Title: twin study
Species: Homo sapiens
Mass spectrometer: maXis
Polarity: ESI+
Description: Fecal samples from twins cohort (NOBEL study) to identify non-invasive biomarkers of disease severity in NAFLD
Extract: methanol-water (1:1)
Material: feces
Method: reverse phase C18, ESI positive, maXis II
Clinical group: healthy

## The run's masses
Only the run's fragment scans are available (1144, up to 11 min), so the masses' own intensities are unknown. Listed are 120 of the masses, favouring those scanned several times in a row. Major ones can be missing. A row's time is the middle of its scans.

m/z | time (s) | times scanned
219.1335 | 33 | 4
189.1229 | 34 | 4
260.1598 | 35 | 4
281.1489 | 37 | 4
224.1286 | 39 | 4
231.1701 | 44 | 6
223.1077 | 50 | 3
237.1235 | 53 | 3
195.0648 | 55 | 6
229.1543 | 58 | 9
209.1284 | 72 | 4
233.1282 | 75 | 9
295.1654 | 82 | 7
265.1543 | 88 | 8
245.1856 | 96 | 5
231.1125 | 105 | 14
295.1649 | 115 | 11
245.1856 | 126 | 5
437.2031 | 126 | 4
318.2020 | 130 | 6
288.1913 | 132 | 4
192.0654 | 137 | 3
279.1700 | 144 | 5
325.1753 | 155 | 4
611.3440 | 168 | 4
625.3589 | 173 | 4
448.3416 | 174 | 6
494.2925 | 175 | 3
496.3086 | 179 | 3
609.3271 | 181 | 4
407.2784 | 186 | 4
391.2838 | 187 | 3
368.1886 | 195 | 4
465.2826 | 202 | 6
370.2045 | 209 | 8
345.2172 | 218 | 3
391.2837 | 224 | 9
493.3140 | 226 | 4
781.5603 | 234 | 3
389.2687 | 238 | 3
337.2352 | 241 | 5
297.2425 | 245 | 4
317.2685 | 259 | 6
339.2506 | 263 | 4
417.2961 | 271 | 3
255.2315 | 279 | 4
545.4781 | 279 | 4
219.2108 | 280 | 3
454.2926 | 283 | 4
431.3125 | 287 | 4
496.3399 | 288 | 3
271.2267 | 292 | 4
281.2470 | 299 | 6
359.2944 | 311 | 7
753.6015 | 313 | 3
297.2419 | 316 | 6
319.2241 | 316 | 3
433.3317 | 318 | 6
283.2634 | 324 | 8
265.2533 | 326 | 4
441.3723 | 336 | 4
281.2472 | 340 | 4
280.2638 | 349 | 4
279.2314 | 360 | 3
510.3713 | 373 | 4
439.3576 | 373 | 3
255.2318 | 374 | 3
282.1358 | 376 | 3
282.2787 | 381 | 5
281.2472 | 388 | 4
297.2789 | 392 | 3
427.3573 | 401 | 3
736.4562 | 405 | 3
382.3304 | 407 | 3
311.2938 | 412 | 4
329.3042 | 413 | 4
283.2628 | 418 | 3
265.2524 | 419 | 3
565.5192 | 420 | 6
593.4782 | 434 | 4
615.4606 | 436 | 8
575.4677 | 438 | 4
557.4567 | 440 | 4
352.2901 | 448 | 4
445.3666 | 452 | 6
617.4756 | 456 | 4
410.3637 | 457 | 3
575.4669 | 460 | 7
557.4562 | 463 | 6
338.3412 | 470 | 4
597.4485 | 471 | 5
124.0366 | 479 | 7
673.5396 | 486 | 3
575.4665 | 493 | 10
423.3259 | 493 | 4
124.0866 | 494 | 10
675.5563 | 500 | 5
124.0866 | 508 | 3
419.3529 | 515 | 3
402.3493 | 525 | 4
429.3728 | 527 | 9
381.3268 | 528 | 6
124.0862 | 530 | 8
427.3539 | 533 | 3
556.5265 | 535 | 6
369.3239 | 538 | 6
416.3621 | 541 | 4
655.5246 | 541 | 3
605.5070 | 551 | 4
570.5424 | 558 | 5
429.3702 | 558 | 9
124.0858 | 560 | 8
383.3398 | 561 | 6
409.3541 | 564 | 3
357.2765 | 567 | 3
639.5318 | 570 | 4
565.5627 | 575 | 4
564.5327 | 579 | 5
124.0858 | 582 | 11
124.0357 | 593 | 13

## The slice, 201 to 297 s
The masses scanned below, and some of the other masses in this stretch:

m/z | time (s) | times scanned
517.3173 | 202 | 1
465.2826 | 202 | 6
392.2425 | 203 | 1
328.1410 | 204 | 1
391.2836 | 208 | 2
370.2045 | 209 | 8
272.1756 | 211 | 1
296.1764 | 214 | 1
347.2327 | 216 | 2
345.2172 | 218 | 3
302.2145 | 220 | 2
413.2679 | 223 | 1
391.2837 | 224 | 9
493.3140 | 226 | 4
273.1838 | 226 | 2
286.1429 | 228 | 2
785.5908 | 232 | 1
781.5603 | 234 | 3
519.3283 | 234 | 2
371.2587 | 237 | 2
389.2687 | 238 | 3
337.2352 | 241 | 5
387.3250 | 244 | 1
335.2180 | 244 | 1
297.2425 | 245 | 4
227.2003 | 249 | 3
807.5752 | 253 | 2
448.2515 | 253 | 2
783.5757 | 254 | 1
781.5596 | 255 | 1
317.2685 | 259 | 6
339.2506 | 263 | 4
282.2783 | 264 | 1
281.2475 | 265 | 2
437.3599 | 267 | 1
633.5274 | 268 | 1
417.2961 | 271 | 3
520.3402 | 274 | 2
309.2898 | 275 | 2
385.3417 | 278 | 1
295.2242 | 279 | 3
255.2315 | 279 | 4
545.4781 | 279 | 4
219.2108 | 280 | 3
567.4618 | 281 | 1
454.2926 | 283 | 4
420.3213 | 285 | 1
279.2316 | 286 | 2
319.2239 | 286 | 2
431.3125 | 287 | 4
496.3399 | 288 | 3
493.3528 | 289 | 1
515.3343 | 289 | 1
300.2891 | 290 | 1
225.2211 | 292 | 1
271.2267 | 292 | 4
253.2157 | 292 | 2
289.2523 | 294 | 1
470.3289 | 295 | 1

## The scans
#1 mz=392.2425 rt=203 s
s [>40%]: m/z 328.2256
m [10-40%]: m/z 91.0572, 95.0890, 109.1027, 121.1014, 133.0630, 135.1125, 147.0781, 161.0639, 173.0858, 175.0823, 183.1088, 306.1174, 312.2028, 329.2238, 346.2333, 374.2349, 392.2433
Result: Ion formula C22H34NO5+; adduct and structure open.

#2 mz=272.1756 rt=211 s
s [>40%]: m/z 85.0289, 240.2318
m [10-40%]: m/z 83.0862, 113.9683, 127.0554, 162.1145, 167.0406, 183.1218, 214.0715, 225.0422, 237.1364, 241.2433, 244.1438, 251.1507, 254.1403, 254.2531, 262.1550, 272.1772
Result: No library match. No formula scored well. Losses from the precursor: C2H4 to 244.1438. Fragments with one fitting formula: 83.0862 C6H11+.

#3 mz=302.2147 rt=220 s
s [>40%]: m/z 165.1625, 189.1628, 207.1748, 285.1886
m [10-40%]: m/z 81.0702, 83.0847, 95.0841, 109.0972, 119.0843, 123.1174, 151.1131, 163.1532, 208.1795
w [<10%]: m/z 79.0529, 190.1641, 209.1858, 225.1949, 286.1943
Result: Ion formula C16H32NO2S+; adduct and structure open. Estimated probability 0.97.
Annotated peaks: m/z 81.0702 C6H9+; m/z 83.0847 C6H11+; m/z 119.0843 C9H11+; m/z 123.1174 C9H15+; m/z 165.1625 C12H21+; m/z 189.1628 C14H21+; m/z 207.1748 C14H23O+; m/z 285.1886 C16H29O2S+ (loss of NH3)

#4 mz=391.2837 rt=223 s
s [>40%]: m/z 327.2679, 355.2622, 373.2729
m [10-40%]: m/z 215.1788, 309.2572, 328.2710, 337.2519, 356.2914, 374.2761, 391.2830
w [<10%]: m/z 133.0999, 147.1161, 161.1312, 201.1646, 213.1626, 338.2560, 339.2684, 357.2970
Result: Ion formula C24H39O4+; adduct and structure open. Estimated probability 1.00. Class: Steroids and steroid derivatives.
Annotated peaks: m/z 133.0999 C10H13+; m/z 147.1161 C11H15+; m/z 161.1312 C12H17+; m/z 201.1646 C15H21+; m/z 213.1626 C16H21+; m/z 215.1788 C16H23+; m/z 309.2572 C23H33+; m/z 327.2679 C23H35O+ (loss of CH2O2 + H2O); m/z 337.2519 C24H33O+ (loss of 3 H2O); m/z 355.2622 C24H35O2+ (loss of 2 H2O); m/z 373.2729 C24H37O3+ (loss of H2O); m/z 391.2830 precursor

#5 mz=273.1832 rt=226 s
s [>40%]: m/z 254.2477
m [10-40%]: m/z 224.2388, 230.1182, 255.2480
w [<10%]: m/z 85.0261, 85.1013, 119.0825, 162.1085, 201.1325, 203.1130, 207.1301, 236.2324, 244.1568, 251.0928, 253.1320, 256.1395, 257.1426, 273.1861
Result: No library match. No formula scored well. Fragments with one fitting formula: 85.1013 C6H13+.

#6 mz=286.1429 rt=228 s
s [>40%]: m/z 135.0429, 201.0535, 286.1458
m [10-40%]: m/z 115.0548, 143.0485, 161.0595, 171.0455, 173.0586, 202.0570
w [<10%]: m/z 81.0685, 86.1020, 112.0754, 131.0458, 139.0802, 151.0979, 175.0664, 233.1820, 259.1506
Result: Tentative: Piperine (C17H19NO3, [M+H]+), O=C(C=CC=Cc1ccc2c(c1)OCO2)N1CCCCC1, or a close isomer. (Alkaloids and derivatives).
Annotated peaks: m/z 112.0754 C6H10NO+; m/z 115.0548 C9H7+; m/z 135.0429 C8H7O2+; m/z 143.0485 C10H7O+; m/z 173.0586 C11H9O2+; m/z 201.0535 C12H9O3+ (loss of C5H11N); m/z 286.1458 precursor

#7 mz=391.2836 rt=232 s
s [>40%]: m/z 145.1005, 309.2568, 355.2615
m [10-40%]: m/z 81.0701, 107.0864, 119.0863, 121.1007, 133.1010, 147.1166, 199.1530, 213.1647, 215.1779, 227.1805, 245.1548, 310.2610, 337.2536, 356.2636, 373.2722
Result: Level 2: 12-Ketolithocholic acid | C24H38O4 | [M+H]+ | CC(CCC(=O)O)C1CCC2C3CCC4CC(O)CCC4(C)C3CC(=O)C12C. (Lipids and lipid-like molecules > Steroids and steroid derivatives).
Annotated peaks: m/z 81.0701 C6H9+; m/z 119.0863 C9H11+; m/z 121.1007 C9H13+; m/z 133.1010 C10H13+; m/z 145.1005 C11H13+; m/z 147.1166 C11H15+; m/z 213.1647 C16H21+; m/z 215.1779 C16H23+; m/z 309.2568 C23H33+; m/z 337.2536 C24H33O+ (loss of 3 H2O); m/z 355.2615 C24H35O2+ (loss of 2 H2O); m/z 373.2722 C24H37O3+ (loss of H2O)

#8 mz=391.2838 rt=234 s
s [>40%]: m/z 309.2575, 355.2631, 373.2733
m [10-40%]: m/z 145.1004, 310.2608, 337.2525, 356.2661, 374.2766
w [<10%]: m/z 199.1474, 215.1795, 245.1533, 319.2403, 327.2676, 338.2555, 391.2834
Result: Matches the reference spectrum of 12-Ketolithocholic acid. Formula C24H38O4, ion [M+H]+, structure CC(CCC(=O)O)C1CCC2C3CCC4CC(O)CCC4(C)C3CC(=O)C12C. Belongs to Lipids and lipid-like molecules > Steroids and steroid derivatives.
Annotated peaks: m/z 145.1004 C11H13+; m/z 199.1474 C15H19+; m/z 215.1795 C16H23+; m/z 245.1533 C16H21O2+; m/z 309.2575 C23H33+; m/z 319.2403 C24H31+; m/z 327.2676 C23H35O+ (loss of CH2O2 + H2O); m/z 337.2525 C24H33O+ (loss of 3 H2O); m/z 355.2631 C24H35O2+ (loss of 2 H2O); m/z 373.2733 C24H37O3+ (loss of H2O); m/z 391.2834 precursor

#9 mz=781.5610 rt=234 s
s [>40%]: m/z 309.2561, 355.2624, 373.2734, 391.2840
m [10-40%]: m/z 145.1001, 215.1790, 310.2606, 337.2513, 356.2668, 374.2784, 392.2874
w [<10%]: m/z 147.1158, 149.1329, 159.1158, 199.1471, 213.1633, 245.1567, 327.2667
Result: Ion formula C48H77O8+; adduct and structure open. Estimated probability 1.00. Class: Steroids and steroid derivatives.
Annotated peaks: m/z 145.1001 C11H13+; m/z 147.1158 C11H15+; m/z 149.1329 C11H17+; m/z 159.1158 C12H15+; m/z 199.1471 C15H19+; m/z 213.1633 C16H21+; m/z 215.1790 C16H23+; m/z 309.2561 C23H33+; m/z 327.2667 C23H35O+; m/z 337.2513 C24H33O+; m/z 355.2624 C24H35O2+; m/z 373.2734 C24H37O3+; m/z 391.2840 C24H39O4+

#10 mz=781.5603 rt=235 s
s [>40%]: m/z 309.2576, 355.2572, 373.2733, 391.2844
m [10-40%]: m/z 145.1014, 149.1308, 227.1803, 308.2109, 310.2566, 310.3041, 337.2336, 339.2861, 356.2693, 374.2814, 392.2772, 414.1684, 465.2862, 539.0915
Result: Ion formula C48H77O8+; adduct and structure open. Estimated probability 1.00.
Annotated peaks: m/z 145.1014 C11H13+; m/z 227.1803 C17H23+; m/z 308.2109 C22H28O+•; m/z 309.2576 C23H33+; m/z 356.2693 C24H36O2+•; m/z 373.2733 C24H37O3+; m/z 374.2814 C24H38O3+•; m/z 391.2844 C24H39O4+; m/z 414.1684 C23H26O7+•; m/z 465.2862 C26H41O7+

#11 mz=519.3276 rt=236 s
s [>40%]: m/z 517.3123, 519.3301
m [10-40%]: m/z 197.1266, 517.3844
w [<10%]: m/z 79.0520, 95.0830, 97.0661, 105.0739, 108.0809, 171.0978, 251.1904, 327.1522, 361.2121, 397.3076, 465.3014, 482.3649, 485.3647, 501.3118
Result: Ion formula probably C28H48NaO7+.

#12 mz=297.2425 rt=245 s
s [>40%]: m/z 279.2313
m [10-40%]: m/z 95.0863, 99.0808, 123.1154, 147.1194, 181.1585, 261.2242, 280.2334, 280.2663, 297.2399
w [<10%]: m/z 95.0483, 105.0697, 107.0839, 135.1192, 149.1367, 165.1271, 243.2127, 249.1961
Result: Ion formula C18H33O3+; adduct and structure open. Estimated probability 1.00.
Annotated peaks: m/z 95.0483 C6H7O+; m/z 95.0863 C7H11+; m/z 99.0808 C6H11O+; m/z 105.0697 C8H9+; m/z 165.1271 C11H17O+; m/z 181.1585 C12H21O+; m/z 279.2313 C18H31O2+ (loss of H2O); m/z 297.2399 precursor

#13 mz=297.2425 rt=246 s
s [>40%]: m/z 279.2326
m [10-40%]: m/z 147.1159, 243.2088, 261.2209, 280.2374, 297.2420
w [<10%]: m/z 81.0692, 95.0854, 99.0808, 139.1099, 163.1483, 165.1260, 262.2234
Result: Ion C18H33O3+, likely [M+H]+ of C18H32O3; structure open. Estimated probability 0.93. Class: Fatty Acyls.
Annotated peaks: m/z 81.0692 C6H9+; m/z 95.0854 C7H11+; m/z 99.0808 C6H11O+; m/z 147.1159 C11H15+; m/z 163.1483 C12H19+; m/z 165.1260 C11H17O+; m/z 243.2088 C18H27+ (loss of 3 H2O); m/z 261.2209 C18H29O+ (loss of 2 H2O); m/z 279.2326 C18H31O2+ (loss of H2O); m/z 297.2420 precursor

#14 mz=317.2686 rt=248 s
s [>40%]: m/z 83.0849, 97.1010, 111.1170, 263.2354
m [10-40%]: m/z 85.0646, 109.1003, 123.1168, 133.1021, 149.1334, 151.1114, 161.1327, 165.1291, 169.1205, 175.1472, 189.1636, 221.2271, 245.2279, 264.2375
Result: Ion C18H37O4+, likely [M+H]+ of C18H36O4; structure open. Estimated probability 0.95. Class: Fatty Acyls.
Annotated peaks: m/z 83.0849 C6H11+; m/z 85.0646 C5H9O+; m/z 97.1010 C7H13+; m/z 109.1003 C8H13+; m/z 111.1170 C8H15+; m/z 123.1168 C9H15+; m/z 151.1114 C10H15O+; m/z 161.1327 C12H17+; m/z 221.2271 C16H29+; m/z 263.2354 C18H31O+ (loss of 3 H2O)

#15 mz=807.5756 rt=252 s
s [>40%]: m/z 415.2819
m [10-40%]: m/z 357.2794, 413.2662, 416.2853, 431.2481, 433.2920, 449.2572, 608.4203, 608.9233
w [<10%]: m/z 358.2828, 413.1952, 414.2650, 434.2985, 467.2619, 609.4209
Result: Ion formula C48H80NaO8+; adduct and structure open. Estimated probability 1.00. Class: Steroids and steroid derivatives.
Annotated peaks: m/z 357.2794 C24H37O2+

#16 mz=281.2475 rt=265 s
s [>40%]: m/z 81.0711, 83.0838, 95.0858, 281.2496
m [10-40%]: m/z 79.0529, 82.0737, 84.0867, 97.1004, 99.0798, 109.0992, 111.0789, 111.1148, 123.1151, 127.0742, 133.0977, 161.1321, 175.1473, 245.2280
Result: Ion formula C18H33O2+; adduct and structure open. A better scan would help confirm this. Some main peaks are unassigned, so the spectrum may be mixed.

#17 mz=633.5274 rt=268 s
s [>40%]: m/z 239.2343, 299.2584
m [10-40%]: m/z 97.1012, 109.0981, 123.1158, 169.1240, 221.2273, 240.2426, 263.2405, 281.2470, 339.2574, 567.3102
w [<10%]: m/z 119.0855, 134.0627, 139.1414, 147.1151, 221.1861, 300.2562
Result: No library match. No formula scored well. Fragments with one fitting formula: 123.1158 C9H15+, 119.0855 C9H11+, 97.1012 C7H13+.

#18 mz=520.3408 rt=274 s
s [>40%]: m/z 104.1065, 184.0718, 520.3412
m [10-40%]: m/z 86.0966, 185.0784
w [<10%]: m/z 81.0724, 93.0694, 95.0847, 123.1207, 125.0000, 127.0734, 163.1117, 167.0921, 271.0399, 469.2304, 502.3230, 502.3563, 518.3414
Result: Lipid: LPC 18:2 (C26H50NO7P, [M+H]+).
Annotated peaks: m/z 86.0966 C5H12N+; m/z 93.0694 C7H9+; m/z 95.0847 C7H11+; m/z 104.1065 C5H14NO+; m/z 125.0000 C2H6O4P+; m/z 163.1117 C11H15O+; m/z 184.0718 C5H15NO4P+; m/z 520.3412 precursor

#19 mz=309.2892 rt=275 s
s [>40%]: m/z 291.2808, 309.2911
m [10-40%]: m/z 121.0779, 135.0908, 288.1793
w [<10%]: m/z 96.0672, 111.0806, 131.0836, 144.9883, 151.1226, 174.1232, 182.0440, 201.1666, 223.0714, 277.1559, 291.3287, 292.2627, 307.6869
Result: Ion C19H37N2O+, likely [M+H]+ of C19H36N2O; structure open. Estimated probability 0.75.
Annotated peaks: m/z 111.0806 C7H11O+; m/z 135.0908 C8H11N2+; m/z 151.1226 C9H15N2+; m/z 291.2808 C19H35N2+ (loss of H2O); m/z 292.2627 C19H34NO+ (loss of NH3); m/z 309.2911 precursor

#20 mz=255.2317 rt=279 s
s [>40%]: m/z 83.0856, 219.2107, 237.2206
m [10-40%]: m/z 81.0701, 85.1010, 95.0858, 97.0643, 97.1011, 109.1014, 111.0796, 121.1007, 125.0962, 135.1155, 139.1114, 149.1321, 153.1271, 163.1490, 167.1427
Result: Ion formula C16H31O2+; adduct and structure open. Estimated probability 1.00.
Annotated peaks: m/z 81.0701 C6H9+; m/z 83.0856 C6H11+; m/z 85.1010 C6H13+; m/z 95.0858 C7H11+; m/z 97.0643 C6H9O+; m/z 97.1011 C7H13+; m/z 109.1014 C8H13+; m/z 111.0796 C7H11O+; m/z 121.1007 C9H13+; m/z 125.0962 C8H13O+; m/z 135.1155 C10H15+; m/z 139.1114 C9H15O+; m/z 153.1271 C10H17O+; m/z 167.1427 C11H19O+ (loss of C5H12O); m/z 219.2107 C16H27+ (loss of 2 H2O); m/z 237.2206 C16H29O+ (loss of H2O)

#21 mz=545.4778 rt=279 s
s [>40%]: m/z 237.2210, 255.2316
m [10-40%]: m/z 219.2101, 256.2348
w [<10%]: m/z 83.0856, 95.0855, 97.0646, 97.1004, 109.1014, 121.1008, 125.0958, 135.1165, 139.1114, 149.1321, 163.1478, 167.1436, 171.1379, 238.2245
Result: Ion formula C32H65O6+; adduct and structure open. Estimated probability 0.99. Class: Fatty Acyls.
Annotated peaks: m/z 83.0856 C6H11+; m/z 95.0855 C7H11+; m/z 97.0646 C6H9O+; m/z 97.1004 C7H13+; m/z 109.1014 C8H13+; m/z 121.1008 C9H13+; m/z 125.0958 C8H13O+; m/z 135.1165 C10H15+; m/z 139.1114 C9H15O+; m/z 149.1321 C11H17+; m/z 163.1478 C12H19+; m/z 167.1436 C11H19O+; m/z 171.1379 C10H19O2+; m/z 219.2101 C16H27+; m/z 237.2210 C16H29O+; m/z 255.2316 C16H31O2+

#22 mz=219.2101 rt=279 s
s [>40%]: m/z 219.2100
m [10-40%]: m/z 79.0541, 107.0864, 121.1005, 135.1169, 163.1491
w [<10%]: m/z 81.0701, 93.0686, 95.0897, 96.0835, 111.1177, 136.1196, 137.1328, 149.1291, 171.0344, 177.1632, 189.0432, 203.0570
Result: Ion formula C16H27+; adduct and structure open. Estimated probability 0.99.
Annotated peaks: m/z 79.0541 C6H7+; m/z 81.0701 C6H9+; m/z 93.0686 C7H9+; m/z 111.1177 C8H15+; m/z 121.1005 C9H13+ (loss of C7H14); m/z 135.1169 C10H15+ (loss of C6H12); m/z 137.1328 C10H17+ (loss of C6H10); m/z 177.1632 C13H21+ (loss of C3H6); m/z 219.2100 precursor

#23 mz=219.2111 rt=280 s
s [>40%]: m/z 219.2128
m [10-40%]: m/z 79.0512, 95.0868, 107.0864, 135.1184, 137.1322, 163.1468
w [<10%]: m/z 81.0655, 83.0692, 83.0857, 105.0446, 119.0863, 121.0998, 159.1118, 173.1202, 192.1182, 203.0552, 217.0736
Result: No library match. No formula scored well. Fragments with one fitting formula: 137.1322 C10H17+, 119.0863 C9H11+, 107.0864 C8H11+, 83.0857 C6H11+.

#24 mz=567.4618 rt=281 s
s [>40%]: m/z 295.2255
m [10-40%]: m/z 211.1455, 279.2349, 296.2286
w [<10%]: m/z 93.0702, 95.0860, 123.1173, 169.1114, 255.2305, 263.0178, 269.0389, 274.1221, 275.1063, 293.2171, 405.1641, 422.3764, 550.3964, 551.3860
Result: Ion formula probably C32H64NaO6+. Another ion of the same compound would help confirm this. Estimated probability 0.85.
Annotated peaks: m/z 93.0702 C7H9+; m/z 95.0860 C7H11+; m/z 123.1173 C9H15+; m/z 255.2305 C16H31O2+

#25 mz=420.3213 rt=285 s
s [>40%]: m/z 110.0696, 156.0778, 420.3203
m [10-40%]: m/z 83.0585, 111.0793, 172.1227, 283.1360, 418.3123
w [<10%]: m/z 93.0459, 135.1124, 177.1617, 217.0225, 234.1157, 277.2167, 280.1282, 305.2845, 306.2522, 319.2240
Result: Ion formula C24H42N3O3+; adduct and structure open. A better scan would help confirm this.

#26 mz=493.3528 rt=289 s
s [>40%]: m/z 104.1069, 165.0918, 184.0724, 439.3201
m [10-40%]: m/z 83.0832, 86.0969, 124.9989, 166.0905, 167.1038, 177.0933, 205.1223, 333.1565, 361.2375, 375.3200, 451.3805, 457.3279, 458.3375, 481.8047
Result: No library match. No formula scored well. Losses from the precursor: 3 H2O to 439.3201. Fragments with one fitting formula: 104.1069 C5H14NO+, 86.0969 C5H12N+.

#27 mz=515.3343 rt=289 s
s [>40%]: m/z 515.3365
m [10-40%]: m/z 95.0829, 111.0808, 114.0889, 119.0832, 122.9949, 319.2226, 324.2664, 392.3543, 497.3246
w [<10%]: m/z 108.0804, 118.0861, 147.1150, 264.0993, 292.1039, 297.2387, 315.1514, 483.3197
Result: Ion formula probably C29H48NaO6+. Another ion of the same compound would help confirm this.

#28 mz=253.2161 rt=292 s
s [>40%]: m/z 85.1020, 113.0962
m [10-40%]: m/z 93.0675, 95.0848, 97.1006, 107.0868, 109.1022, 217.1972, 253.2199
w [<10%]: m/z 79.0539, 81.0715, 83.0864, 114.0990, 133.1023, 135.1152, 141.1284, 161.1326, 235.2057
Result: [M+H-H2O]+ of C16H30O3; best candidate, uncertain: 10-keto palmitic acid, CCCCCCC(=O)CCCCCCCCC(=O)O. Estimated probability 0.51.
Structure candidates for C16H30O3 [M+H-H2O]+, most likely first: 0.51 10-keto palmitic acid, CCCCCCC(=O)CCCCCCCCC(=O)O; 0.49 not listed
Annotated peaks: m/z 79.0539 C6H7+; m/z 83.0864 C6H11+; m/z 85.1020 C6H13+; m/z 95.0848 C7H11+; m/z 97.1006 C7H13+; m/z 113.0962 C7H13O+; m/z 235.2057 C16H27O+ (loss of H2O)

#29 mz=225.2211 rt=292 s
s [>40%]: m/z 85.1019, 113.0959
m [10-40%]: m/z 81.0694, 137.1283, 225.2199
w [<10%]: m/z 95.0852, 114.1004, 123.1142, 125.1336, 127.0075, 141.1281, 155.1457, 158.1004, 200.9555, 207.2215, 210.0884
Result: Ion formula probably C15H29O+. Possibly formed in the source. Estimated probability 0.83.
Annotated peaks: m/z 81.0694 C6H9+; m/z 85.1019 C6H13+; m/z 95.0852 C7H11+; m/z 113.0959 C7H13O+; m/z 141.1281 C9H17O+ (loss of C6H12); m/z 225.2199 precursor

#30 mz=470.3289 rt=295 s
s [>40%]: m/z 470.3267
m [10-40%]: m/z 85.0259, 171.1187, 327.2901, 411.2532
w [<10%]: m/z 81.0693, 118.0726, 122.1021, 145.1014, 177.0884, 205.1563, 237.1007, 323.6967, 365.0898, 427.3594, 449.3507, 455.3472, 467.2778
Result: Ion formula probably C29H44NO4+. A better scan would help confirm this.

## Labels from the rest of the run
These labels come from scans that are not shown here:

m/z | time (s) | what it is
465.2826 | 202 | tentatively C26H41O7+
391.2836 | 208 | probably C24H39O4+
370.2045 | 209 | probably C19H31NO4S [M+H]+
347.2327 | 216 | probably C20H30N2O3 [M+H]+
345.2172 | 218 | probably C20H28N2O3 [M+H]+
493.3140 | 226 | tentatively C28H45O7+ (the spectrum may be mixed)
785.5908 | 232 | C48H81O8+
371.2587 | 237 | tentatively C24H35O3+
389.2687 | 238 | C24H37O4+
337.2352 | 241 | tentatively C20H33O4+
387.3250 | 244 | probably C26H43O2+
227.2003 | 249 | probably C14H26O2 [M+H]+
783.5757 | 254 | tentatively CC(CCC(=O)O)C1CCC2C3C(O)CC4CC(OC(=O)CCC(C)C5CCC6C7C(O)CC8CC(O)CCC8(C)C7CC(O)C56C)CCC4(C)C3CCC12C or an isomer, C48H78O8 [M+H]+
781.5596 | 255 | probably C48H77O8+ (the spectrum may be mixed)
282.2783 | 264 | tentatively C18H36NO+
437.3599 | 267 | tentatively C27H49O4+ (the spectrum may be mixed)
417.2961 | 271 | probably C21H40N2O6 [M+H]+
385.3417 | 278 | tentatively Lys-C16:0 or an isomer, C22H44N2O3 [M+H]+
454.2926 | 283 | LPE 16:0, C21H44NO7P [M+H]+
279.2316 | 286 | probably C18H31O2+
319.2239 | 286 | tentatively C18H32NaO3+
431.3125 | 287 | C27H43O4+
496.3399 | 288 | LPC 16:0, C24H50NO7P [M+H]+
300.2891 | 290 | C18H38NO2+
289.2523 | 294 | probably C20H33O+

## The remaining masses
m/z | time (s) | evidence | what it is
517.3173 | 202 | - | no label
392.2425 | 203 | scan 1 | probably C22H34NO5+
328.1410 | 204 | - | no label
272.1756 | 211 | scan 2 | no label
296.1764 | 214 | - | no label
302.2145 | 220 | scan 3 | C16H32NO2S+
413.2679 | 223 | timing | probably [M+Na]+ of the molecule that gives 391.2837 (putatively 12-Ketolithocholic acid)
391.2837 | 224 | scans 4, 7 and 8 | putatively 12-Ketolithocholic acid, C24H38O4 [M+H]+
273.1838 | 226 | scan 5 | no label
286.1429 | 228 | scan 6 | tentatively Piperine or an isomer, C17H19NO3 [M+H]+
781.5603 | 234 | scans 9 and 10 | C48H77O8+
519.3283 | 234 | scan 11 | tentatively C28H48NaO7+
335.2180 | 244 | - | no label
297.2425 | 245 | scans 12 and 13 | probably C18H32O3 [M+H]+
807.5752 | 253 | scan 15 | C48H80NaO8+
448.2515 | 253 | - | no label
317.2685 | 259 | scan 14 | probably C18H36O4 [M+H]+
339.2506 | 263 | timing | probably [M+Na]+ of the molecule that gives 317.2685 (C18H36O4)
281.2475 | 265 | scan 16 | probably C18H33O2+ (the spectrum may be mixed)
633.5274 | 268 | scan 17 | no label
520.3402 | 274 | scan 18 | LPC 18:2, C26H50NO7P [M+H]+
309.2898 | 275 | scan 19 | probably C19H36N2O [M+H]+
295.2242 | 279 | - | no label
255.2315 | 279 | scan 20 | C16H31O2+
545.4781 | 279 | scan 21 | C32H65O6+
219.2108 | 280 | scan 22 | C16H27+
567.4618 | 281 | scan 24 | tentatively C32H64NaO6+
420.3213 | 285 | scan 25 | probably C24H42N3O3+
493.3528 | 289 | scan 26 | no label
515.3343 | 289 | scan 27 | tentatively C29H48NaO6+
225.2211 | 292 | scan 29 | tentatively C15H29O+
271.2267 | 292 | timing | probably [M+H]+ of the molecule that gives 253.2157 (tentatively 10-keto palmitic acid)
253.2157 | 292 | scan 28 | tentatively 10-keto palmitic acid, C16H30O3 [M+H-H2O]+
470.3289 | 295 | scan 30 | tentatively C29H44NO4+

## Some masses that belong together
- At 224 s, 2 masses probably come from one molecule, putatively 12-Ketolithocholic acid (C24H38O4): 391.2837 [M+H]+ and 413.2679 [M+Na]+.
- At 259 s, 2 masses probably come from one molecule, C18H36O4: 317.2685 [M+H]+ and 339.2506 [M+Na]+.
- At 292 s, 2 masses probably come from one molecule, tentatively 10-keto palmitic acid (C16H30O3): 253.2157 [M+H-H2O]+ and 271.2267 [M+H]+.